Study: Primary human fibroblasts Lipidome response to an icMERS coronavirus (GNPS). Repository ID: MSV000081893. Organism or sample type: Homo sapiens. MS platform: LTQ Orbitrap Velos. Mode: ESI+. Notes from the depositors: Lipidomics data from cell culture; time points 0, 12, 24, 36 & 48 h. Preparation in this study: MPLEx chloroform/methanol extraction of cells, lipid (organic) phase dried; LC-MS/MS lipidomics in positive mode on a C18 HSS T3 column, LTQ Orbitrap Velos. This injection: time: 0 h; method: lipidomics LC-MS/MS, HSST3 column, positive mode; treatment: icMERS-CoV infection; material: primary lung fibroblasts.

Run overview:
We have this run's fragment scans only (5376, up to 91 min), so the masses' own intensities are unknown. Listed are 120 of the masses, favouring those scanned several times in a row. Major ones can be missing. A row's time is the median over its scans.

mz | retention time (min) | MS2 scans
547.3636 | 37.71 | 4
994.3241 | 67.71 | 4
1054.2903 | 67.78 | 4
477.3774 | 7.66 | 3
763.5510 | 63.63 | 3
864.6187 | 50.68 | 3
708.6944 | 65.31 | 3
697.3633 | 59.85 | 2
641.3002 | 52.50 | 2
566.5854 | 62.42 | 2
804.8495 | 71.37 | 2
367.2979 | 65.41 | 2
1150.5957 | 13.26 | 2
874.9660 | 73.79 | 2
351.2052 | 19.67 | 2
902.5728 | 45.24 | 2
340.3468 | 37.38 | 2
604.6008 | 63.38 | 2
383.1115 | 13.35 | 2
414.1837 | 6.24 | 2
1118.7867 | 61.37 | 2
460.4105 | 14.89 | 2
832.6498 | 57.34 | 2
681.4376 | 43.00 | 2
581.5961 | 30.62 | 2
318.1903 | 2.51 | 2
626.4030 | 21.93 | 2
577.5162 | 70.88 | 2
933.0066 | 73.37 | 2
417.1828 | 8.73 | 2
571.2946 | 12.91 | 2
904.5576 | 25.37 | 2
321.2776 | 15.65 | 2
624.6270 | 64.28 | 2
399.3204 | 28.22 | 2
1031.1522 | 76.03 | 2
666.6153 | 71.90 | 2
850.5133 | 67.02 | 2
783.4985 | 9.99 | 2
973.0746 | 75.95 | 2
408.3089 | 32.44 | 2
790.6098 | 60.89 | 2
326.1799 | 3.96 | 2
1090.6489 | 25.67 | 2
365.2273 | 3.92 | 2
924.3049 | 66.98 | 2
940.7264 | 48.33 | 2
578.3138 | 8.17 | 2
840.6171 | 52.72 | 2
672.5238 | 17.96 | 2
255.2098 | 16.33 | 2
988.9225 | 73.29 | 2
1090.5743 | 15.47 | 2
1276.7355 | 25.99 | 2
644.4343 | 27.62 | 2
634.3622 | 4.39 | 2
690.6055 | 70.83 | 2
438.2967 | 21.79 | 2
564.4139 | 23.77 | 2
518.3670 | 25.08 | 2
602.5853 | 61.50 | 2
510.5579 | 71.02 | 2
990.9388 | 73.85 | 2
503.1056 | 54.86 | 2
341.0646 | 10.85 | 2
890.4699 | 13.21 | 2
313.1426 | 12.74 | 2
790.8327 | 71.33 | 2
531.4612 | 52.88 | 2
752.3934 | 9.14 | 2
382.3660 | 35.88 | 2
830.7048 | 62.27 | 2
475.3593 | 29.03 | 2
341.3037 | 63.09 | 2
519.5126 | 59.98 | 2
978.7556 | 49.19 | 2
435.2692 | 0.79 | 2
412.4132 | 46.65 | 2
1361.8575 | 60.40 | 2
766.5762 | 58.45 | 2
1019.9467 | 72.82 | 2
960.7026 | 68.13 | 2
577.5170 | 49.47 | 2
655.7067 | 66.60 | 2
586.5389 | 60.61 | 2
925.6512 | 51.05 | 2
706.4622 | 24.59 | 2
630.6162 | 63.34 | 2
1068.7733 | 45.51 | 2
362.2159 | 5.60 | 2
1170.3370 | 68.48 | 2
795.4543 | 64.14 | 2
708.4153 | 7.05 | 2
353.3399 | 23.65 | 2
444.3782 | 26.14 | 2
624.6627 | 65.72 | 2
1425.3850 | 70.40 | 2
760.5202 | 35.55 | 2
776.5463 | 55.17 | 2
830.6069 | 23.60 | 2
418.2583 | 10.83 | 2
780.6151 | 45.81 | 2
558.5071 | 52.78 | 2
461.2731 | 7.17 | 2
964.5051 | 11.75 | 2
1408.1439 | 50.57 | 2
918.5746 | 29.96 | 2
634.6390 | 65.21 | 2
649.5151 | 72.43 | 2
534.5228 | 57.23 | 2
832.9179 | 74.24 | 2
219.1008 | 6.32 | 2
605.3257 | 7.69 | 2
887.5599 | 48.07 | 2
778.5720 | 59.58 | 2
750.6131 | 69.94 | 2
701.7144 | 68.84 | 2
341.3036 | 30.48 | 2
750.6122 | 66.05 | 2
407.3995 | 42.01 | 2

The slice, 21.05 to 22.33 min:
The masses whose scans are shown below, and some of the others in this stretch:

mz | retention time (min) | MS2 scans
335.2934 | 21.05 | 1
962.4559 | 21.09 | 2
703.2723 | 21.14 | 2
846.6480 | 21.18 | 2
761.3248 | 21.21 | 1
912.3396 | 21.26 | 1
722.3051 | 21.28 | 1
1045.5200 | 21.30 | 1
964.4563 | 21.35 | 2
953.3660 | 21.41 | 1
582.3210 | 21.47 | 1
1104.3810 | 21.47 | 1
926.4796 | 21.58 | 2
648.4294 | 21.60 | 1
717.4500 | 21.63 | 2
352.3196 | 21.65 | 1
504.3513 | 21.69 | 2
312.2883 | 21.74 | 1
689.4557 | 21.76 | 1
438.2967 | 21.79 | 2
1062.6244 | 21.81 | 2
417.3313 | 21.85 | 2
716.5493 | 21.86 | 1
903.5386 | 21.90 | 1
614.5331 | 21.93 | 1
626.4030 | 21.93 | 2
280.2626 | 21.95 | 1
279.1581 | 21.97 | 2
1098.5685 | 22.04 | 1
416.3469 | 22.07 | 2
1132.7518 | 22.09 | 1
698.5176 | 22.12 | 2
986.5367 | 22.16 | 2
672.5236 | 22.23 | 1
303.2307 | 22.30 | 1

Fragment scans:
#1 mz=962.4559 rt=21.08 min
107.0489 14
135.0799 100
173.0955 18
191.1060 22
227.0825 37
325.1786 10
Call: By mass alone: 135.0799 C9H11O+, 107.0489 C7H7O+. No confident formula. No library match.

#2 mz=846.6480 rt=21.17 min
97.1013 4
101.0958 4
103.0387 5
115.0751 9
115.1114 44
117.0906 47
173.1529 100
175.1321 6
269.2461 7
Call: Ion C43H92NO14+, likely [M+NH4]+ of C43H88O14; structure open. Class: Organooxygen compounds.
Annotated peaks:
- 97.1013 C7H13+
- 101.0958 C6H13O+
- 103.0387 C4H7O3+
- 115.0751 C6H11O2+
- 115.1114 C7H15O+
- 117.0906 C6H13O2+
- 173.1529 C10H21O2+
- 175.1321 C9H19O3+
- 269.2461 C17H33O2+
Ranked candidates for C43H88O14 [M+NH4]+:
- 0.17 CCCCOCC(C)OCC(C)OCC(C)OCC(C)OCC(C)OCC(C)OCC(C)OCC(C)OCC(C)OCC(C)OCC(C)OCC(C)OCC(C)O (in silico)
- 0.09 CCCCOC(C)COC(C)COC(C)COC(C)COC(C)COC(C)COC(C)COC(C)COC(C)COC(C)COC(C)COC(C)COC(C)CO
- 0.74 none of these

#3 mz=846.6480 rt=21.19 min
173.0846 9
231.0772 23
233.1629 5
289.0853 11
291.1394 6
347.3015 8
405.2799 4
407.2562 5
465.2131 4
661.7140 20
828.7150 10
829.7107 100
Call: Best ion formula, uncertain: C43H92NO14+. This scan alone may not settle the call. Some main peaks are unassigned, so the spectrum may be mixed.

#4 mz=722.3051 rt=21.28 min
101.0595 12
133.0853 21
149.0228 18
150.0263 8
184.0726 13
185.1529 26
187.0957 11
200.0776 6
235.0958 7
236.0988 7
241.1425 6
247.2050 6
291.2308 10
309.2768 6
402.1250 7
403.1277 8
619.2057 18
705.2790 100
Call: Precursor loses NH3 to 705.2790. By mass alone: 133.0853 C6H13O3+, 101.0595 C5H9O2+. Often a marker: 133.0853 (polyethylene glycol unit); isomers are possible. Candidate ion formulas, none certain: C41H44N3O9+, score 0.36. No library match.

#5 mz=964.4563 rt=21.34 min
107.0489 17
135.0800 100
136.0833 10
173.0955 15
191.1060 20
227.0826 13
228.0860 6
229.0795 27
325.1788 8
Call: By mass alone: 135.0800 C9H11O+, 107.0489 C7H7O+. No confident formula. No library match.

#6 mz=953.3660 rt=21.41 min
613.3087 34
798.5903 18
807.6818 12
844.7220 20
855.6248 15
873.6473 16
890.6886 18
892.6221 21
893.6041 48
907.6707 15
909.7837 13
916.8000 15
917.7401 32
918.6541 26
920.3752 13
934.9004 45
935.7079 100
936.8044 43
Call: Best ion formula, uncertain: C51H57N2O16+. Another ion of the same compound would help confirm this. Some main peaks are unassigned, so the spectrum may be mixed.

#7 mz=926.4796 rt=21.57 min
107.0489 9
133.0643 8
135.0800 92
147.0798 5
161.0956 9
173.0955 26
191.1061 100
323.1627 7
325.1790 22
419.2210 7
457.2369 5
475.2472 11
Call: [M+NH4]+ of C57H64O10; a weak lead is CC(C)(c1ccc(OCC(O)COc2ccc(C(C)(C)c3ccc(OCC4CO4)cc3)cc2)cc1)c1ccc(OCC(O)COc2ccc(C(C)(C)c3ccc(OCC4CO4)cc3)cc2)cc1 or something close to it.
Annotated peaks:
- 107.0489 C7H7O+
- 133.0643 C9H9O+
- 135.0800 C9H11O+
- 147.0798 C10H11O+
- 161.0956 C11H13O+
- 173.0955 C12H13O+
- 191.1061 C12H15O2+
- 323.1627 C21H23O3+
- 325.1790 C21H25O3+
- 419.2210 C27H31O4+
- 457.2369 C30H33O4+
- 475.2472 C30H35O5+
Ranked candidates for C57H64O10 [M+NH4]+:
- 0.38 CC(C)(c1ccc(OCC(O)COc2ccc(C(C)(C)c3ccc(OCC4CO4)cc3)cc2)cc1)c1ccc(OCC(O)COc2ccc(C(C)(C)c3ccc(OCC4CO4)cc3)cc2)cc1
- 0.62 none of these

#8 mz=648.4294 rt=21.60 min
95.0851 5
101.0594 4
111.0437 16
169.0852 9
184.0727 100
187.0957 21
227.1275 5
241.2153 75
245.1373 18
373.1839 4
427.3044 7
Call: By mass alone: 111.0437 C6H7O2+, 95.0851 C7H11+. No confident formula. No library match.

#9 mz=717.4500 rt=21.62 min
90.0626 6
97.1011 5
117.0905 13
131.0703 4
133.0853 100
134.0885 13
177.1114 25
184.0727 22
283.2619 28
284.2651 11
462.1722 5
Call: By mass alone: 133.0853 C6H13O3+, 117.0905 C6H13O2+. Often a marker: 133.0853 (polyethylene glycol unit); isomers are possible. Candidate ion formulas, none certain: C36H65N2O12+, score 0.14. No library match.

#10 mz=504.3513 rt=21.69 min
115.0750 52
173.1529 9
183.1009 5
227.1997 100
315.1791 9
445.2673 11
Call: Candidate ion formulas, none certain: C26H50NO8+, score 0.82. Under C26H50NO8+: fragments: 315.1791 C16H27O6+, 227.1997 C14H27O2+, 183.1009 C10H15O3+, 173.1529 C10H21O2+, 115.0750 C6H11O2+. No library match.

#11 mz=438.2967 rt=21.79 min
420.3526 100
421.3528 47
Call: Composition C21H45NO6P+; not identified further. This scan alone may not settle the call. Some main peaks are unassigned, so the spectrum may be mixed.

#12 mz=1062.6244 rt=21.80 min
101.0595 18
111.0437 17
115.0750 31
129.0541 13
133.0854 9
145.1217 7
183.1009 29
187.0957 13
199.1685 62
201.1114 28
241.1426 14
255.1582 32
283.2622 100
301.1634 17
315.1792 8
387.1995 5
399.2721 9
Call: By mass alone: 133.0854 C6H13O3+, 129.0541 C6H9O3+, 115.0750 C6H11O2+, 111.0437 C6H7O2+, 101.0595 C5H9O2+. No confident formula. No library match.

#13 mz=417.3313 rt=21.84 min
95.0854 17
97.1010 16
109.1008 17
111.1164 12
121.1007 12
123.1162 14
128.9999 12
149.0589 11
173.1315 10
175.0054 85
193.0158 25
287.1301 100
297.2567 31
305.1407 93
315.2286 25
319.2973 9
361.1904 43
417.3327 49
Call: By mass alone: 173.1315 C13H17+, 123.1162 C9H15+, 121.1007 C9H13+, 111.1164 C8H15+, 109.1008 C8H13+, 97.1010 C7H13+, 95.0854 C7H11+. No confident formula. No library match.

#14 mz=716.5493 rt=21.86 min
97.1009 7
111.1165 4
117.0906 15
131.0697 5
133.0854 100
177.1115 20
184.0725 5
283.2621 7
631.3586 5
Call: [M+NH4]+ of C36H74O12; a weak lead is CCCCCCCCCCCCCCOCCOCCOCCOCCOCCOCCOCCOCCOCCOCCOCCO or something close to it.
Annotated peaks:
- 97.1009 C7H13+
- 111.1165 C8H15+
- 117.0906 C6H13O2+
- 131.0697 C6H11O3+
- 133.0854 C6H13O3+
- 177.1115 C8H17O4+
- 283.2621 C18H35O2+
Ranked candidates for C36H74O12 [M+NH4]+:
- 0.44 CCCCCCCCCCCCCCOCCOCCOCCOCCOCCOCCOCCOCCOCCOCCOCCO
- 0.56 none of these

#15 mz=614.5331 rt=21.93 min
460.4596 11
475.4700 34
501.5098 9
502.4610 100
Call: Reads as inorganic or metal-containing ion. This scan alone may not settle the call.

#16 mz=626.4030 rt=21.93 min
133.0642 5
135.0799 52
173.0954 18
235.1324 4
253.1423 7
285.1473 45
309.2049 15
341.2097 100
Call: Ion C37H56NO7+, likely [M+NH4]+ of C37H52O7; structure open. Class: Benzene and substituted derivatives.
Annotated peaks:
- 133.0642 C9H9O+
- 135.0799 C9H11O+
- 173.0954 C12H13O+
- 235.1324 C14H19O3+
- 253.1423 C14H21O4+
- 285.1473 C18H21O3+
- 309.2049 C18H29O4+
- 341.2097 C22H29O3+

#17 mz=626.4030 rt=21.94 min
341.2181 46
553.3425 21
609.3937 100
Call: Composition C37H56NO7+; not identified further. This scan alone may not settle the call. Some main peaks are unassigned, so the spectrum may be mixed.

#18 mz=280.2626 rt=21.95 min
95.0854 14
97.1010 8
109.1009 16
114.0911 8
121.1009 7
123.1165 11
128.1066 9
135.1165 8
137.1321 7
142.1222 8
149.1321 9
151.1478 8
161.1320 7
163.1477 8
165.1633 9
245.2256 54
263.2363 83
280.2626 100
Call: Likely the lipid FA 18:2 amide (C18H33NO, [M+H]+).
Annotated peaks:
- 95.0854 C7H11+
- 97.1010 C7H13+
- 109.1009 C8H13+
- 114.0911 C6H12NO+
- 121.1009 C9H13+
- 123.1165 C9H15+
- 128.1066 C7H14NO+
- 135.1165 C10H15+
- 137.1321 C10H17+
- 142.1222 C8H16NO+
- 149.1321 C11H17+
- 151.1478 C11H19+
- 163.1477 C12H19+
- 165.1633 C12H21+
- 245.2256 C18H29+
- 263.2363 C18H31O+
- 280.2626 C18H34NO+ (precursor)

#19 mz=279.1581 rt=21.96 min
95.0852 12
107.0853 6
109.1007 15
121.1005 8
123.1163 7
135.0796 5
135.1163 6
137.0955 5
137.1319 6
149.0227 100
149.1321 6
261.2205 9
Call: Ion C16H23O4+, likely [M+H]+ of C16H22O4; structure open. Class: Benzene and substituted derivatives.
Annotated peaks:
- 95.0852 C7H11+
- 107.0853 C8H11+
- 109.1007 C8H13+
- 121.1005 C9H13+
- 123.1163 C9H15+
- 135.0796 C9H11O+
- 135.1163 C10H15+
- 137.0955 C9H13O+
- 137.1319 C10H17+
- 149.0227 C8H5O3+
- 149.1321 C11H17+
Ranked candidates for C16H22O4 [M+H]+:
- 0.20 Dibutyl phthalate, CCCCOC(=O)c1ccccc1C(=O)OCCCC
- 0.11 Diisobutyl phthalate, CC(C)COC(=O)c1ccccc1C(=O)OCC(C)C
- 0.06 MEHP, CCCCC(CC)COC(=O)c1ccccc1C(=O)O
- 0.04 Octyl hydrogen phthalate, CCCCCCCCOC(=O)c1ccccc1C(=O)O
- 0.59 none of these

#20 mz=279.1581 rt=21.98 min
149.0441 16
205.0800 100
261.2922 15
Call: Composition C16H23O4+; not identified further. This scan alone may not settle the call. Some main peaks are unassigned, so the spectrum may be mixed.

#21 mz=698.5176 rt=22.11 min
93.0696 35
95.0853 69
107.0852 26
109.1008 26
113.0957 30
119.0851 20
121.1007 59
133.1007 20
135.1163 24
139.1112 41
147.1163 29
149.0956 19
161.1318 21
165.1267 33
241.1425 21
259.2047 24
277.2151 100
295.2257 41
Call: Best ion formula, uncertain: C39H72NO9+.
Annotated peaks:
- 93.0696 C7H9+
- 95.0853 C7H11+
- 107.0852 C8H11+
- 109.1008 C8H13+
- 113.0957 C7H13O+
- 119.0851 C9H11+
- 121.1007 C9H13+
- 133.1007 C10H13+
- 135.1163 C10H15+
- 139.1112 C9H15O+
- 147.1163 C11H15+
- 149.0956 C10H13O+
- 161.1318 C12H17+
- 165.1267 C11H17O+
- 241.1425 C13H21O4+
- 259.2047 C18H27O+
- 277.2151 C18H29O2+
- 295.2257 C18H31O3+

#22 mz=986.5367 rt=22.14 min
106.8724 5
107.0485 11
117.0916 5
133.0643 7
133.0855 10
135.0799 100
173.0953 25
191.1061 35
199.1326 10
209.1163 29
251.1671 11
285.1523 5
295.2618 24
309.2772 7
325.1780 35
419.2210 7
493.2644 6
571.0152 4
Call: Best ion formula, uncertain: C60H76NO11+.
Annotated peaks:
- 107.0485 C7H7O+
- 117.0916 C6H13O2+
- 133.0643 C9H9O+
- 135.0799 C9H11O+
- 173.0953 C12H13O+
- 191.1061 C12H15O2+
- 199.1326 C11H19O3+
- 209.1163 C12H17O3+
- 251.1671 C18H21N+•
- 295.2618 C19H35O2+
- 309.2772 C20H37O2+
- 325.1780 C21H25O3+
- 419.2210 C27H31O4+
- 493.2644 C23H41O11+
Ranked candidates for C60H72O11 [M+NH4]+:
- 0.13 CC(C)OCC(O)COc1ccc(C(C)(C)c2ccc(OCC(O)COc3ccc(C(C)(C)c4ccc(OCC(O)COc5ccc(C(C)(C)c6ccc(OCC7CO7)cc6)cc5)cc4)cc3)cc2)cc1 (in silico)
- 0.87 none of these

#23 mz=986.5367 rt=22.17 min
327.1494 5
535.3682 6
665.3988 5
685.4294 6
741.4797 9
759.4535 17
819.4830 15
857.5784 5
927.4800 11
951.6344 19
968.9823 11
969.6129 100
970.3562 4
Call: Best ion formula, uncertain: C60H76NO11+. This scan alone may not settle the call. Some main peaks are unassigned, so the spectrum may be mixed.

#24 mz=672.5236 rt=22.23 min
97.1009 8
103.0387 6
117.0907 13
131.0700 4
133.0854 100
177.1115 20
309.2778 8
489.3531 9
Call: [M+NH4]+ of C34H70O11; a weak lead is CCCCCCCCCCCCCCOCCOCCOCCOCCOCCOCCOCCOCCOCCOCCO or something close to it. Class: Organooxygen compounds.
Annotated peaks:
- 97.1009 C7H13+
- 103.0387 C4H7O3+
- 117.0907 C6H13O2+
- 131.0700 C6H11O3+
- 133.0854 C6H13O3+
- 177.1115 C8H17O4+
- 309.2778 C20H37O2+
Ranked candidates for C34H70O11 [M+NH4]+:
- 0.31 CCCCCCCCCCCCCCOCCOCCOCCOCCOCCOCCOCCOCCOCCOCCO
- 0.69 none of these

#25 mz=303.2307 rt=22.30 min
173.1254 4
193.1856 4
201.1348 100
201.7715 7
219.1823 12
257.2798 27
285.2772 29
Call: Best ion formula, uncertain: C20H31O2+. This scan alone may not settle the call. Some main peaks are unassigned, so the spectrum may be mixed.

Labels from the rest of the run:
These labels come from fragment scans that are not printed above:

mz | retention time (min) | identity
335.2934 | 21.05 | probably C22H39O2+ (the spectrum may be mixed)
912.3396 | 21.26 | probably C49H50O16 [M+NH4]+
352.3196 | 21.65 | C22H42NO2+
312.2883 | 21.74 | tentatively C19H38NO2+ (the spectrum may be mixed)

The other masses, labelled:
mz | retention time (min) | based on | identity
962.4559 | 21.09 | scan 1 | unknown
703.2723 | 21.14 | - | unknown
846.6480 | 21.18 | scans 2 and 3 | probably C43H88O14 [M+NH4]+
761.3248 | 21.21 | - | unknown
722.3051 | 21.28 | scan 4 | unknown
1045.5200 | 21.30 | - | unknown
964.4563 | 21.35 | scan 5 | unknown
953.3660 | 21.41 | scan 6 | tentatively C51H57N2O16+ (the spectrum may be mixed)
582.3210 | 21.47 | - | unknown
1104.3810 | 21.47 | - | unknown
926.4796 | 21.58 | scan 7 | tentatively CC(C)(c1ccc(OCC(O)COc2ccc(C(C)(C)c3ccc(OCC4CO4)cc3)cc2)cc1)c1ccc(OCC(O)COc2ccc(C(C)(C)c3ccc(OCC4CO4)cc3)cc2)cc1 or an isomer, C57H64O10 [M+NH4]+, usually a lab contaminant
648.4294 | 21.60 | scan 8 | unknown
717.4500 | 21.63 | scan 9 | unknown
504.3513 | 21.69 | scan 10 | unknown
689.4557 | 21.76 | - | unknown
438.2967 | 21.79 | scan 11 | probably C21H45NO6P+ (the spectrum may be mixed)
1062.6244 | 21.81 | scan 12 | unknown
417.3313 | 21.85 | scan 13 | unknown
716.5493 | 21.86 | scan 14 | tentatively CCCCCCCCCCCCCCOCCOCCOCCOCCOCCOCCOCCOCCOCCOCCOCCO or an isomer, C36H74O12 [M+NH4]+, usually a lab contaminant
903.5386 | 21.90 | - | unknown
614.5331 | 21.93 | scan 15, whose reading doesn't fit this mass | unknown
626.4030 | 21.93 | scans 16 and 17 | probably C37H52O7 [M+NH4]+
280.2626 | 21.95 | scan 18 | likely FA 18:2 amide, C18H33NO [M+H]+
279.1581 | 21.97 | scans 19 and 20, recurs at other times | probably C16H22O4 [M+H]+ (perhaps background, or a peak's tail)
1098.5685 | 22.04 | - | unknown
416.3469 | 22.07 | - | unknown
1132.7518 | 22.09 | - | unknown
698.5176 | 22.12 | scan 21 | tentatively C39H72NO9+
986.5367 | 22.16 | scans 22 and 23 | tentatively C60H76NO11+
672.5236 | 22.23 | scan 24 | tentatively CCCCCCCCCCCCCCOCCOCCOCCOCCOCCOCCOCCOCCOCCOCCO or an isomer, C34H70O11 [M+NH4]+, usually a lab contaminant
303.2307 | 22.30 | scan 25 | tentatively C20H31O2+ (the spectrum may be mixed)